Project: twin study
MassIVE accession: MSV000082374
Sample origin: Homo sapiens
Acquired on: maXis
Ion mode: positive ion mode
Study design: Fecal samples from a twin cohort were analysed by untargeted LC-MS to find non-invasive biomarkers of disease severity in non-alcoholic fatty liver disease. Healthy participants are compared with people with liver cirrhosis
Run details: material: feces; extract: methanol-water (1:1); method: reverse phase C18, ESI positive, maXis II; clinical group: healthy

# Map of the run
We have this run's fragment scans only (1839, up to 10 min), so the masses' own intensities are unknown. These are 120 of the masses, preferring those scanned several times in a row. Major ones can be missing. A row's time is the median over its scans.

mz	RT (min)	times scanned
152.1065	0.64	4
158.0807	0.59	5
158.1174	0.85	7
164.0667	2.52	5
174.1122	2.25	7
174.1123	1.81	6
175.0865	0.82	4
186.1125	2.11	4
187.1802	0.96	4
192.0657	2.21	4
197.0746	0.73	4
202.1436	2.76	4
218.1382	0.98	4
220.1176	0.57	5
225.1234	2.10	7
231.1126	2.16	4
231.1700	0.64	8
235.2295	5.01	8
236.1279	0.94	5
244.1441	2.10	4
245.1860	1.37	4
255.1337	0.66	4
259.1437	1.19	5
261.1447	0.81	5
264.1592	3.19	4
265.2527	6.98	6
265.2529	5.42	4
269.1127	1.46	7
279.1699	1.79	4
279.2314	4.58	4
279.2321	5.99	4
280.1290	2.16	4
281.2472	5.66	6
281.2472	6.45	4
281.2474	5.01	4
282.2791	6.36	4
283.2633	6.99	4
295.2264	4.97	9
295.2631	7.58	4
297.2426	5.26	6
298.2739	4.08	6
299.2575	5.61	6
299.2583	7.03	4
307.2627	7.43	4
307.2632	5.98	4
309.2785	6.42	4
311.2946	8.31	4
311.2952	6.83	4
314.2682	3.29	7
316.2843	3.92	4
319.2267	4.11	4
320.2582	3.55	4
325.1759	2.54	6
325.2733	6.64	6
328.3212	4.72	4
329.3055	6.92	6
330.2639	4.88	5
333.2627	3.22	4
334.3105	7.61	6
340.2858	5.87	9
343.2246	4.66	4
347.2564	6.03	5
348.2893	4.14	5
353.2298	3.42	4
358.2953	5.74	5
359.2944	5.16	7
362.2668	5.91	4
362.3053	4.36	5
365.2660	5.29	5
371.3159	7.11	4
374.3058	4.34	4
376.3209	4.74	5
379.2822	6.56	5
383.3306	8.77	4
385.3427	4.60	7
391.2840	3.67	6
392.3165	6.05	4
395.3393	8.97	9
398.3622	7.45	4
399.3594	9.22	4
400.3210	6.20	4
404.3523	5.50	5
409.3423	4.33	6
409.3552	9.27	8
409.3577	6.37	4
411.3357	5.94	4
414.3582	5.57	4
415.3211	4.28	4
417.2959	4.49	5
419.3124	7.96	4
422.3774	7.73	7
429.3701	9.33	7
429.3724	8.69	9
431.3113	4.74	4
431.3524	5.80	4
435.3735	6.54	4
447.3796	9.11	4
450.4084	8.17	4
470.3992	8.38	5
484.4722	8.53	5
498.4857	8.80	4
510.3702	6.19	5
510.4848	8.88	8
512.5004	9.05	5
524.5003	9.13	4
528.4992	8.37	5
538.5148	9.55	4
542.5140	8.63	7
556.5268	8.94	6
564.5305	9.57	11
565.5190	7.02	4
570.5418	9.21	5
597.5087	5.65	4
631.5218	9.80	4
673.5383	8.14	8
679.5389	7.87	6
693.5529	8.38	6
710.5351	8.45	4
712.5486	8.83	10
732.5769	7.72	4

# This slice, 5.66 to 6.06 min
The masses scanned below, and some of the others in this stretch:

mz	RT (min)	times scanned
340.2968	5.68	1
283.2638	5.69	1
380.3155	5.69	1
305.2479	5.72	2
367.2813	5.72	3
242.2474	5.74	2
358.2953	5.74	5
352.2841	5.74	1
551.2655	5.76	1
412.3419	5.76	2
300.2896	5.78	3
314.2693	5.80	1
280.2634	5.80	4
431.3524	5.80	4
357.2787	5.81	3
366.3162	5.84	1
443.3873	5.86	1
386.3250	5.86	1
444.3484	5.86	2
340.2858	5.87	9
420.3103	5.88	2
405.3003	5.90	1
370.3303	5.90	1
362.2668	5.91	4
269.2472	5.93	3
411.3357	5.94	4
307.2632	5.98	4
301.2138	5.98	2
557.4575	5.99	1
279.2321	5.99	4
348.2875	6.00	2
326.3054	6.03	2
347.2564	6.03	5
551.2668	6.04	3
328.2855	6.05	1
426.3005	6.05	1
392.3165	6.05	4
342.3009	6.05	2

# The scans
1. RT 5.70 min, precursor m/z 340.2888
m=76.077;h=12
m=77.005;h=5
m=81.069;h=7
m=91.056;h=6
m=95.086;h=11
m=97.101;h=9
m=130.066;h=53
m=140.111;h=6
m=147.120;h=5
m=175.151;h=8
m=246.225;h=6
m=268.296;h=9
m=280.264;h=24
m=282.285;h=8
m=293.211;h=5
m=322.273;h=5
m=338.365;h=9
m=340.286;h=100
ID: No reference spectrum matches. No formula scored well. Low-mass fragments fit 130.066 C9H8N+, 97.101 C7H13+, 95.086 C7H11+, 81.069 C6H9+. Commonly read as 130.066 (indole methylene), though other structures fit.

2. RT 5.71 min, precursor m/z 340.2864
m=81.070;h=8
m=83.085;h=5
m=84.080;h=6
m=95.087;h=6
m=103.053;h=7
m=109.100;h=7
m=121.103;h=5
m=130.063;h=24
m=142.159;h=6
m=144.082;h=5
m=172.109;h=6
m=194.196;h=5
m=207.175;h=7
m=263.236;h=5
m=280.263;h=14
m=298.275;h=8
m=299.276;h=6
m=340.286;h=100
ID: Tentative composition C20H38NO3+. This scan alone may not settle the call. Estimated probability 0.73.
Peak assignments: m/z 81.070 C6H9+ | m/z 83.085 C6H11+ | m/z 84.080 C5H10N+ | m/z 103.053 C8H7+ | m/z 109.100 C8H13+ | m/z 142.159 C9H20N+ (C11H18O3 lost) | m/z 207.175 C14H23O+ (C6H15NO2 lost) | m/z 263.236 C18H31O+ (C2H7NO2 lost) | m/z 280.263 C18H34NO+ (C2H4O2 lost) | m/z 298.275 C18H36NO2+ (C2H2O lost) | m/z 340.286 C20H38NO3+ (precursor)

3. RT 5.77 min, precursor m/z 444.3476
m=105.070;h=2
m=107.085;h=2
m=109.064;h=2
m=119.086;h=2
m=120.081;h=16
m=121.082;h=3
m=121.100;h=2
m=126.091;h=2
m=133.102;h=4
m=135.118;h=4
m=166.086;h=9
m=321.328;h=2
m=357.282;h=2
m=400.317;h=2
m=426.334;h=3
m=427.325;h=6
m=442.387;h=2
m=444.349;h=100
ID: C28H46NO3+; most likely C28H45NO3 as [M+H]+. No structure assigned. Estimated probability 0.83.
Peak assignments: m/z 105.070 C8H9+ | m/z 107.085 C8H11+ | m/z 109.064 C7H9O+ | m/z 120.081 C8H10N+ | m/z 121.100 C9H13+ | m/z 126.091 C7H12NO+ | m/z 135.118 C10H15+ | m/z 166.086 C9H12NO2+ | m/z 400.317 C26H42NO2+ (C2H4O lost) | m/z 426.334 C28H44NO2+ (H2O lost) | m/z 444.349 C28H46NO3+ (precursor)

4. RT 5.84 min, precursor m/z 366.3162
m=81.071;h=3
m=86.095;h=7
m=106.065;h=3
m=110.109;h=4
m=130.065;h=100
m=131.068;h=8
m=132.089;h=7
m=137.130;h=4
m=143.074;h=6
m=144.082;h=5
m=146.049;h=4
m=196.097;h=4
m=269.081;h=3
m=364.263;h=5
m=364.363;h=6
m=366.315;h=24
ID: Tentative composition C26H40N+. Estimated probability 0.56.
Peak assignments: m/z 86.095 C5H12N+ | m/z 130.065 C9H8N+ | m/z 366.315 C26H40N+ (precursor)

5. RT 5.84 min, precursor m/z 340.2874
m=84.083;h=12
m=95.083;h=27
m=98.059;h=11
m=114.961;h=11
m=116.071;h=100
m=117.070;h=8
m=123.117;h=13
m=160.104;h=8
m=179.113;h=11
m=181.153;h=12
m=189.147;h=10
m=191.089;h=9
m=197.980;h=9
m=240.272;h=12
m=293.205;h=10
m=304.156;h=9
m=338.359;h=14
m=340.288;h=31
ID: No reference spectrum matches. No formula scored well. Low-mass fragments fit 123.117 C9H15+, 117.070 C9H9+, 116.071 C5H10NO2+.

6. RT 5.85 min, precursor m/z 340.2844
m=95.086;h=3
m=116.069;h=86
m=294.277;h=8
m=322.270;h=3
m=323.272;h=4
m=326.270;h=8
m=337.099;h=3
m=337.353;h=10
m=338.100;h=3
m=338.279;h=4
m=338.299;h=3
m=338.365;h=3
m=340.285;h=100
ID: C20H38NO3+; most likely C20H37NO3 as [M+H]+. No structure assigned. Estimated probability 0.80. Likely class: Carboxylic acids and derivatives.
Peak assignments: m/z 116.069 C5H10NO2+ | m/z 294.277 C19H36NO+ (CH2O2 lost) | m/z 326.270 C19H36NO3+ (CH2 lost) | m/z 340.285 C20H38NO3+ (precursor)

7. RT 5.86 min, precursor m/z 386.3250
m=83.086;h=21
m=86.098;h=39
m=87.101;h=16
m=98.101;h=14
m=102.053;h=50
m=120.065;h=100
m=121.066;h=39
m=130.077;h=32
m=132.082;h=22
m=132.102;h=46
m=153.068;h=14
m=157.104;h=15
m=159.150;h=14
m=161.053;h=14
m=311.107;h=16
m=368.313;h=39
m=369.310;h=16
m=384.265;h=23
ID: The ion is C22H44NO4+. Much of the strong signal is not assigned to this ion.

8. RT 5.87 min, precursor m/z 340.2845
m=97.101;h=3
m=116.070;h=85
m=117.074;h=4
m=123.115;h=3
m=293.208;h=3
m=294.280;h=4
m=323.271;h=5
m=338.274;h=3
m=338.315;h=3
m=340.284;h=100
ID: Tentative composition C20H38NO3+. This scan alone may not settle the call. Estimated probability 0.77.
Peak assignments: m/z 116.070 C5H10NO2+ | m/z 294.280 C19H36NO+ (CH2O2 lost) | m/z 340.284 C20H38NO3+ (precursor)

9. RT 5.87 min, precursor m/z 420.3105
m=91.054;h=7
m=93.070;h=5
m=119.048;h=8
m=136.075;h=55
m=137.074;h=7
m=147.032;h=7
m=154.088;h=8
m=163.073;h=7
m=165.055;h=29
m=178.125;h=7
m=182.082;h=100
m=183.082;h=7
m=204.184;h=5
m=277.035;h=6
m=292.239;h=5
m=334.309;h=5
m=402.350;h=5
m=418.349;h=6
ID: Likely Tyr-C16:0, CCCCCCCCCCCCCCCC(=O)NC(Cc1ccc(O)cc1)C(=O)O or a close isomer (C25H41NO4, [M+H]+). Estimated probability 0.74. Likely class: Carboxylic acids and derivatives.
Candidates for C25H41NO4 [M+H]+, with the chance of each: Tyr-C16:0, CCCCCCCCCCCCCCCC(=O)NC(Cc1ccc(O)cc1)C(=O)O 38% | something else 62%
Peak assignments: m/z 91.054 C7H7+ | m/z 93.070 C7H9+ | m/z 119.048 C8H7O+ | m/z 136.075 C8H10NO+ | m/z 165.055 C9H9O3+ | m/z 182.082 C9H12NO3+ | m/z 334.309 C22H40NO+ (C3H2O3 lost)

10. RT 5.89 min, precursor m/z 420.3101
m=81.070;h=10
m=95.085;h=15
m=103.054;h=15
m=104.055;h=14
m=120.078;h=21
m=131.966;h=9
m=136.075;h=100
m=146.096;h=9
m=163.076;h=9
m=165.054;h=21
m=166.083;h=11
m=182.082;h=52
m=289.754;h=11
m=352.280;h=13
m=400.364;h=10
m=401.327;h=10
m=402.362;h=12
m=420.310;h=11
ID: Likely Tyr-C16:0, CCCCCCCCCCCCCCCC(=O)NC(Cc1ccc(O)cc1)C(=O)O or a close isomer (C25H41NO4, [M+H]+). Estimated probability 0.74. Likely class: Carboxylic acids and derivatives.
Candidates for C25H41NO4 [M+H]+, with the chance of each: Tyr-C16:0, CCCCCCCCCCCCCCCC(=O)NC(Cc1ccc(O)cc1)C(=O)O 13% | ethyl 3-(4-hydroxyphenyl)-2-(tetradecanoylamino)propanoate, CCCCCCCCCCCCCC(=O)NC(Cc1ccc(O)cc1)C(=O)OCC 5% | something else 82%
Peak assignments: m/z 81.070 C6H9+ | m/z 95.085 C7H11+ | m/z 103.054 C8H7+ | m/z 136.075 C8H10NO+ | m/z 146.096 C10H12N+ | m/z 163.076 C10H11O2+ | m/z 165.054 C9H9O3+ | m/z 420.310 C25H42NO4+ (precursor)

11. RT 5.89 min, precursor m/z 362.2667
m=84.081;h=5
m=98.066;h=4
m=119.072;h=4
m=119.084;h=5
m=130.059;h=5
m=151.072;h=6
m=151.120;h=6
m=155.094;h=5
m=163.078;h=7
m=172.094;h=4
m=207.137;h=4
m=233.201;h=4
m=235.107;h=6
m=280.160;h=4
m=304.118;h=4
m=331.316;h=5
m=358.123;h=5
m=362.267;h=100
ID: Elutes with scan 6, and together they fit one molecule, C20H37NO3, as [M+H]+ there and [M+Na]+ here. That would make the ion C20H37NNaO3+.

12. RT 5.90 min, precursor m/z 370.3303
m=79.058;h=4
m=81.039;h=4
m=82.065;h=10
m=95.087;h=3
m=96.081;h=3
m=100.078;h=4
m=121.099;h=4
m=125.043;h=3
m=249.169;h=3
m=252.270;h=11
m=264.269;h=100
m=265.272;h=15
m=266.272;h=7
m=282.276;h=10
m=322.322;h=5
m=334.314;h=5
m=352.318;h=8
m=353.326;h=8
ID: A weak lead: Cer 22:1;O2, C22H43NO3, [M+H]+. Estimated probability 0.61.
Peak assignments: m/z 82.065 C5H8N+ | m/z 252.270 C17H34N+ (C5H10O3 lost) | m/z 264.269 C18H34N+ (C4H10O3 lost) | m/z 352.318 C22H42NO2+ (H2O lost)

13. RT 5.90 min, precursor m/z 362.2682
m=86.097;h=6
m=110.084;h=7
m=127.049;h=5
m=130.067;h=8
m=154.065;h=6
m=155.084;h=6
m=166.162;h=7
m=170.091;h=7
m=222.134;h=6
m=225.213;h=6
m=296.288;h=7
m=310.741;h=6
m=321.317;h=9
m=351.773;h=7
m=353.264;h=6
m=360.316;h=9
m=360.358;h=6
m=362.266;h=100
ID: Appears at about the same time as scan 6, and together they fit one molecule, C20H37NO3, as [M+H]+ there and [M+Na]+ here. The ion is then C20H37NNaO3+.

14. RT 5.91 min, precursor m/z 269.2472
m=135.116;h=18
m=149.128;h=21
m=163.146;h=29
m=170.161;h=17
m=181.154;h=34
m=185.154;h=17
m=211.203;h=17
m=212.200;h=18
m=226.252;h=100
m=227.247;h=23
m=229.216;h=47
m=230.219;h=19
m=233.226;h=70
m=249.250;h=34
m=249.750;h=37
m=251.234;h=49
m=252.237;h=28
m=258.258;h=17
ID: The ion is C17H33O2+.

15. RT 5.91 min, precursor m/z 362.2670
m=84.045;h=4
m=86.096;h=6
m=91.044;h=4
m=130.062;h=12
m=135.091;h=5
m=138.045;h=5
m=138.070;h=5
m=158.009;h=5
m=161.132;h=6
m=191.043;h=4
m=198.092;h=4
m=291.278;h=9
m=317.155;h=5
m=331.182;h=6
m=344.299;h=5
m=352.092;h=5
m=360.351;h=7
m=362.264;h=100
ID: Elutes with scan 6, and the two masses fit one molecule, C20H37NO3, as [M+H]+ there and [M+Na]+ here. So this ion is probably C20H37NNaO3+.

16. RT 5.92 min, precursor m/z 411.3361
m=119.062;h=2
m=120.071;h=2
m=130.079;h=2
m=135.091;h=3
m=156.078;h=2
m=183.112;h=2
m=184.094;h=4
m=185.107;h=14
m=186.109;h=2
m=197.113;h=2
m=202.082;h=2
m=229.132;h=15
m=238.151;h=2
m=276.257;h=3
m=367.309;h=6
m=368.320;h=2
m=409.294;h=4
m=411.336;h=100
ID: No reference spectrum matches. Formula candidates: C27H43N2O+ 0.25. Low-mass fragments fit 135.091 C8H11N2+.

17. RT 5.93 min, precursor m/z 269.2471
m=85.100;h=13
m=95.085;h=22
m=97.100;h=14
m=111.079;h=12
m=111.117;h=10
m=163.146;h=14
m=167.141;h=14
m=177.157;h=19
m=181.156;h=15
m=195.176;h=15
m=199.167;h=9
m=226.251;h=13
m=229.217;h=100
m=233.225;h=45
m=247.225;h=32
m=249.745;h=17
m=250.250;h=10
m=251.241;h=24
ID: The ion is C17H33O2+.

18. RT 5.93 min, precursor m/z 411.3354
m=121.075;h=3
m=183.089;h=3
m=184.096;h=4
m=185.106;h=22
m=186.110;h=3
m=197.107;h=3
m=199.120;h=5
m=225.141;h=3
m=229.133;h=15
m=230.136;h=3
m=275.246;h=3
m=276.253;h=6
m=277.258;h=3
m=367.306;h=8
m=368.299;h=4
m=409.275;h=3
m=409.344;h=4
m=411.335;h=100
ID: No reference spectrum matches. No formula scored well. Low-mass fragments fit 121.075 C7H9N2+.

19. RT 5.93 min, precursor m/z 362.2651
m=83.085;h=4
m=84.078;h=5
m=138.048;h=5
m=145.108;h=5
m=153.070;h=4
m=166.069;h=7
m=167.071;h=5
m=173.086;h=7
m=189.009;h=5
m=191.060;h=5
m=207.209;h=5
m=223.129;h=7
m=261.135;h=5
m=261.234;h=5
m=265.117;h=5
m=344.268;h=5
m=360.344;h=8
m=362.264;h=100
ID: Appears at about the same time as scan 6, and the two masses fit one molecule, C20H37NO3, as [M+H]+ there and [M+Na]+ here. That would make the ion C20H37NNaO3+.

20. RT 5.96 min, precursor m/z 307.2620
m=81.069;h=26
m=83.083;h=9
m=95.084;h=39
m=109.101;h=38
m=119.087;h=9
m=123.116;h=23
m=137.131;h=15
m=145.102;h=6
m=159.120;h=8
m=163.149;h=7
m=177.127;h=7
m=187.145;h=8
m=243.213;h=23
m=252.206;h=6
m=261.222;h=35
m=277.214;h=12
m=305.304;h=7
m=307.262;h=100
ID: The ion is C20H35O2+. This scan alone may not settle the call.

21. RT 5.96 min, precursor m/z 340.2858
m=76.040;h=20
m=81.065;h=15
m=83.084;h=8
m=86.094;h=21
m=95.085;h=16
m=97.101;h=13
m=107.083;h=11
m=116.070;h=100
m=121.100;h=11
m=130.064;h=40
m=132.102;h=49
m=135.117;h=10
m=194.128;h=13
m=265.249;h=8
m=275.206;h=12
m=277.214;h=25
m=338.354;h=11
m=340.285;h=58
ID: Tentative composition C20H38NO3+. Estimated probability 0.80.
Peak assignments: m/z 76.040 C2H6NO2+ | m/z 83.084 C6H11+ | m/z 95.085 C7H11+ | m/z 97.101 C7H13+ | m/z 116.070 C5H10NO2+ | m/z 121.100 C9H13+ | m/z 130.064 C9H8N+ | m/z 132.102 C6H14NO2+ | m/z 135.117 C10H15+ | m/z 277.214 C18H29O2+ | m/z 340.285 C20H38NO3+ (precursor)

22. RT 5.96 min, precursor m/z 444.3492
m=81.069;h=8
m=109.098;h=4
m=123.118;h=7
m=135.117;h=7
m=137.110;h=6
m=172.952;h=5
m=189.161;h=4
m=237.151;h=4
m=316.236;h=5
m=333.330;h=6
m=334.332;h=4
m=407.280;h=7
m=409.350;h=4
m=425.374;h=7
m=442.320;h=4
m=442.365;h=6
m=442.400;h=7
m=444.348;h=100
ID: Tentative composition C28H46NO3+. This scan alone may not settle the call.

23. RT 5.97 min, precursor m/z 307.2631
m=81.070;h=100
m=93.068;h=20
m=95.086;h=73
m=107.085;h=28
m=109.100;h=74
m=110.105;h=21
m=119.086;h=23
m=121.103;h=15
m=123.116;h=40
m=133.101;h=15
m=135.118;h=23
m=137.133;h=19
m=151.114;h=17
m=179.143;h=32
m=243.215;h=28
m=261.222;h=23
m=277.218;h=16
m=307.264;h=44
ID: The ion is C20H35O2+. Estimated probability 1.00. Likely class: Fatty Acyls.
Peak assignments: m/z 81.070 C6H9+ | m/z 95.086 C7H11+ | m/z 107.085 C8H11+ | m/z 109.100 C8H13+ (C12H22O2 lost) | m/z 123.116 C9H15+ (C11H20O2 lost) | m/z 133.101 C10H13+ (C10H22O2 lost) | m/z 137.133 C10H17+ (C10H18O2 lost) | m/z 179.143 C12H19O+ (C8H16O lost) | m/z 261.222 C18H29O+ (C2H6O lost) | m/z 307.264 C20H35O2+ (precursor)

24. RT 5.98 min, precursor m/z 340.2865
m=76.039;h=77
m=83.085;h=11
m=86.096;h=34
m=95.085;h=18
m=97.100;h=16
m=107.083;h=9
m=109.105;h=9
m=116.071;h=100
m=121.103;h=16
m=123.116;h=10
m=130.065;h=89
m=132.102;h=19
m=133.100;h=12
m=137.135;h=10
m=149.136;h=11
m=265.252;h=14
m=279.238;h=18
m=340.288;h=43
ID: Tentative composition C20H38NO3+. Estimated probability 0.55. Likely class: Carboxylic acids and derivatives.
Peak assignments: m/z 76.039 C2H6NO2+ | m/z 83.085 C6H11+ | m/z 86.096 C5H12N+ | m/z 95.085 C7H11+ | m/z 97.100 C7H13+ | m/z 116.071 C5H10NO2+ | m/z 123.116 C9H15+ | m/z 130.065 C9H8N+ | m/z 132.102 C6H14NO2+ | m/z 133.100 C10H13+ | m/z 265.252 C18H33O+ (C2H5NO2 lost)

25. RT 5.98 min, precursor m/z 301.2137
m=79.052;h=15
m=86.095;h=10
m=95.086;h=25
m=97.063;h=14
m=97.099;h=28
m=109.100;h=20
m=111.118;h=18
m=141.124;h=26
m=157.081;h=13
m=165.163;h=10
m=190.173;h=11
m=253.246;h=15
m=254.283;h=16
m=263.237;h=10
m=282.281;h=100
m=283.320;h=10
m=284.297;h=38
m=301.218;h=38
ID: The ion is C18H30NaO2+. Another ion of the same compound would help confirm this. Much of the strong signal is not assigned to this ion.

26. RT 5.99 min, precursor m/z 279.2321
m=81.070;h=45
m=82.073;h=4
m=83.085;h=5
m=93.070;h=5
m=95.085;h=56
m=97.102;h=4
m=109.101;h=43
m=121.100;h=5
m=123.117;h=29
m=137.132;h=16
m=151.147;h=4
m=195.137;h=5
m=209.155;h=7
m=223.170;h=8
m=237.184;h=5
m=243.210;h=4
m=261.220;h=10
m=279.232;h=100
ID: Tentative: FA 18:3 (C18H30O2, [M+H]+). Belongs to fatty acid.
Peak assignments: m/z 81.070 C6H9+ (C12H22O2 lost) | m/z 83.085 C6H11+ (C12H20O2 lost) | m/z 93.070 C7H9+ (C11H22O2 lost) | m/z 95.085 C7H11+ (C11H20O2 lost) | m/z 97.102 C7H13+ (C11H18O2 lost) | m/z 109.101 C8H13+ (C10H18O2 lost) | m/z 121.100 C9H13+ (C9H18O2 lost) | m/z 123.117 C9H15+ (C9H16O2 lost) | m/z 137.132 C10H17+ (C8H14O2 lost) | m/z 151.147 C11H19+ (C7H12O2 lost) | m/z 195.137 C12H19O2+ (C6H12 lost) | m/z 223.170 C14H23O2+ (C4H8 lost) | m/z 243.210 C18H27+ (2 H2O lost) | m/z 261.220 C18H29O+ (H2O lost) | m/z 279.232 C18H31O2+ (precursor)

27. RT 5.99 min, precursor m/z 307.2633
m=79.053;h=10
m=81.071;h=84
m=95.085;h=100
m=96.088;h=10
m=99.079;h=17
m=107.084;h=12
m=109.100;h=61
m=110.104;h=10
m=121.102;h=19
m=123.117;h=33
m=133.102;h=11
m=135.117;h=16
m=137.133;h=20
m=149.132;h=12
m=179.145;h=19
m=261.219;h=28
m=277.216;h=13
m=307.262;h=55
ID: A weak lead: FA 18:3 ethyl ester, C20H34O2, [M+H]+. Estimated probability 0.59.
Peak assignments: m/z 79.053 C6H7+ | m/z 81.071 C6H9+ | m/z 95.085 C7H11+ | m/z 99.079 C6H11O+ | m/z 107.084 C8H11+ | m/z 109.100 C8H13+ (C12H22O2 lost) | m/z 121.102 C9H13+ (C11H22O2 lost) | m/z 123.117 C9H15+ (C11H20O2 lost) | m/z 135.117 C10H15+ (C10H20O2 lost) | m/z 137.133 C10H17+ (C10H18O2 lost) | m/z 149.132 C11H17+ (C9H18O2 lost) | m/z 261.219 C18H29O+ (C2H6O lost) | m/z 277.216 C18H29O2+ (C2H6 lost) | m/z 307.262 C20H35O2+ (precursor)

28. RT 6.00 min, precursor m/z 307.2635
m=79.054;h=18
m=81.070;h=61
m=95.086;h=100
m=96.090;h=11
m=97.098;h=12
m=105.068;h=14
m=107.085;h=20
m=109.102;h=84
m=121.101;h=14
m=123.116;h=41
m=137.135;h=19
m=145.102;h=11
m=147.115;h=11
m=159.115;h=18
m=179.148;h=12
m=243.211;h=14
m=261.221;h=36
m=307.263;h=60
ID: C20H35O2+; most likely C20H34O2 as [M+H]+. No structure assigned. Estimated probability 0.94. Likely class: Fatty Acyls.
Peak assignments: m/z 79.054 C6H7+ | m/z 81.070 C6H9+ | m/z 95.086 C7H11+ | m/z 107.085 C8H11+ | m/z 109.102 C8H13+ (C12H22O2 lost) | m/z 121.101 C9H13+ (C11H22O2 lost) | m/z 123.116 C9H15+ (C11H20O2 lost) | m/z 243.211 C18H27+ | m/z 261.221 C18H29O+ (C2H6O lost) | m/z 307.263 C20H35O2+ (precursor)

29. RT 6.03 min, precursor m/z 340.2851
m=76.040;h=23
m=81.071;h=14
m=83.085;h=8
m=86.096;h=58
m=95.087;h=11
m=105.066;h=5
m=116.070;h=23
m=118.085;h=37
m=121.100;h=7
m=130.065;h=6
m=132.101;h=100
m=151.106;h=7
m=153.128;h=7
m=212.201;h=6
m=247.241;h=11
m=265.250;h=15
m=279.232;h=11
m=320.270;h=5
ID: A weak lead: FA 15:1 amide of valine, C20H37NO3, [M+H]+. Estimated probability 0.56.
Peak assignments: m/z 76.040 C2H6NO2+ | m/z 81.071 C6H9+ | m/z 83.085 C6H11+ | m/z 86.096 C5H12N+ | m/z 116.070 C5H10NO2+ | m/z 118.085 C5H12NO2+ | m/z 121.100 C9H13+ | m/z 130.065 C9H8N+ | m/z 132.101 C6H14NO2+ | m/z 153.128 C10H17O+ (C10H21NO2 lost) | m/z 212.201 C13H26NO+ (C7H12O2 lost) | m/z 247.241 C18H31+ (C2H7NO3 lost) | m/z 279.232 C18H31O2+ (C2H7NO lost)

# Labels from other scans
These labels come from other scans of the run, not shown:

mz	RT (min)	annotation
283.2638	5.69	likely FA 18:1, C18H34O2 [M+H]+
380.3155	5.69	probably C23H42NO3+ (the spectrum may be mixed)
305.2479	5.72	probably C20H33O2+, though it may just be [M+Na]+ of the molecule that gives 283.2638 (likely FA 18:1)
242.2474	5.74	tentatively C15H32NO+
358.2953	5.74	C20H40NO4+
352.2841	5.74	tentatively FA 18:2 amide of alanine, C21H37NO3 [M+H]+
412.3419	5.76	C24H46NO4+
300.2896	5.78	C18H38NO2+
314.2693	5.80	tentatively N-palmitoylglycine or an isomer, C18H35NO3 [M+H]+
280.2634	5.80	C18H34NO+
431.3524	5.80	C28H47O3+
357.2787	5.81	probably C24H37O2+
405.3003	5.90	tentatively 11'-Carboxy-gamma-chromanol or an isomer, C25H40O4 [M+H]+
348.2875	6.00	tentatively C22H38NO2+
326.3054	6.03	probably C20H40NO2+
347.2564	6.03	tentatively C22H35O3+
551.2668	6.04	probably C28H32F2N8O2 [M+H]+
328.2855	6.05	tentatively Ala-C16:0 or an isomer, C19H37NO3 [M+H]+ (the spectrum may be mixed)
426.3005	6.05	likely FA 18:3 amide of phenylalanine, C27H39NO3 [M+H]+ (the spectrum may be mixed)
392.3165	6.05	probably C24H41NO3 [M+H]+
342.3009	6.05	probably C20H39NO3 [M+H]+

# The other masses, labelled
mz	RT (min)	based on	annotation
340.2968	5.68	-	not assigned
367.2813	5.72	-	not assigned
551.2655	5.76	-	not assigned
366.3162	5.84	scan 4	tentatively C26H40N+
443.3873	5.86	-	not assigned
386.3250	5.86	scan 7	probably C22H44NO4+ (the spectrum may be mixed)
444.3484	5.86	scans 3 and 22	probably C28H45NO3 [M+H]+
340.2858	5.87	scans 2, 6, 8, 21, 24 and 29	tentatively FA 15:1 amide of valine, C20H37NO3 [M+H]+
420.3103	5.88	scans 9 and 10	likely Tyr-C16:0 or an isomer, C25H41NO4 [M+H]+
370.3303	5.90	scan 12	tentatively Cer 22:1;O2, C22H43NO3 [M+H]+
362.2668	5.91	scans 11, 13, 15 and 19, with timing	probably [M+Na]+ of the molecule that gives 340.2858 (tentatively FA 15:1 amide of valine)
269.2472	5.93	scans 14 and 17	probably C17H33O2+
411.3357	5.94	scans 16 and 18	not assigned
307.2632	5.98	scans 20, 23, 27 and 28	tentatively FA 18:3 ethyl ester, C20H34O2 [M+H]+
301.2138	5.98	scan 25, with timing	probably [M+Na]+ of the molecule that gives 279.2321 (tentatively FA 18:3 or an isomer)
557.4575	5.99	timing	probably [2M+H]+ of the molecule that gives 279.2321 (tentatively FA 18:3 or an isomer)
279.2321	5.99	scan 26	tentatively FA 18:3 or an isomer, C18H30O2 [M+H]+

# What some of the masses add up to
- At 5.87 min, 2 masses probably come from one molecule, tentatively FA 15:1 amide of valine (C20H37NO3): 340.2858 [M+H]+ and 362.2668 [M+Na]+.
- At 5.99 min, 3 masses probably come from one molecule, tentatively FA 18:3 or an isomer (C18H30O2): 279.2321 [M+H]+, 301.2138 [M+Na]+ and 557.4575 [2M+H]+.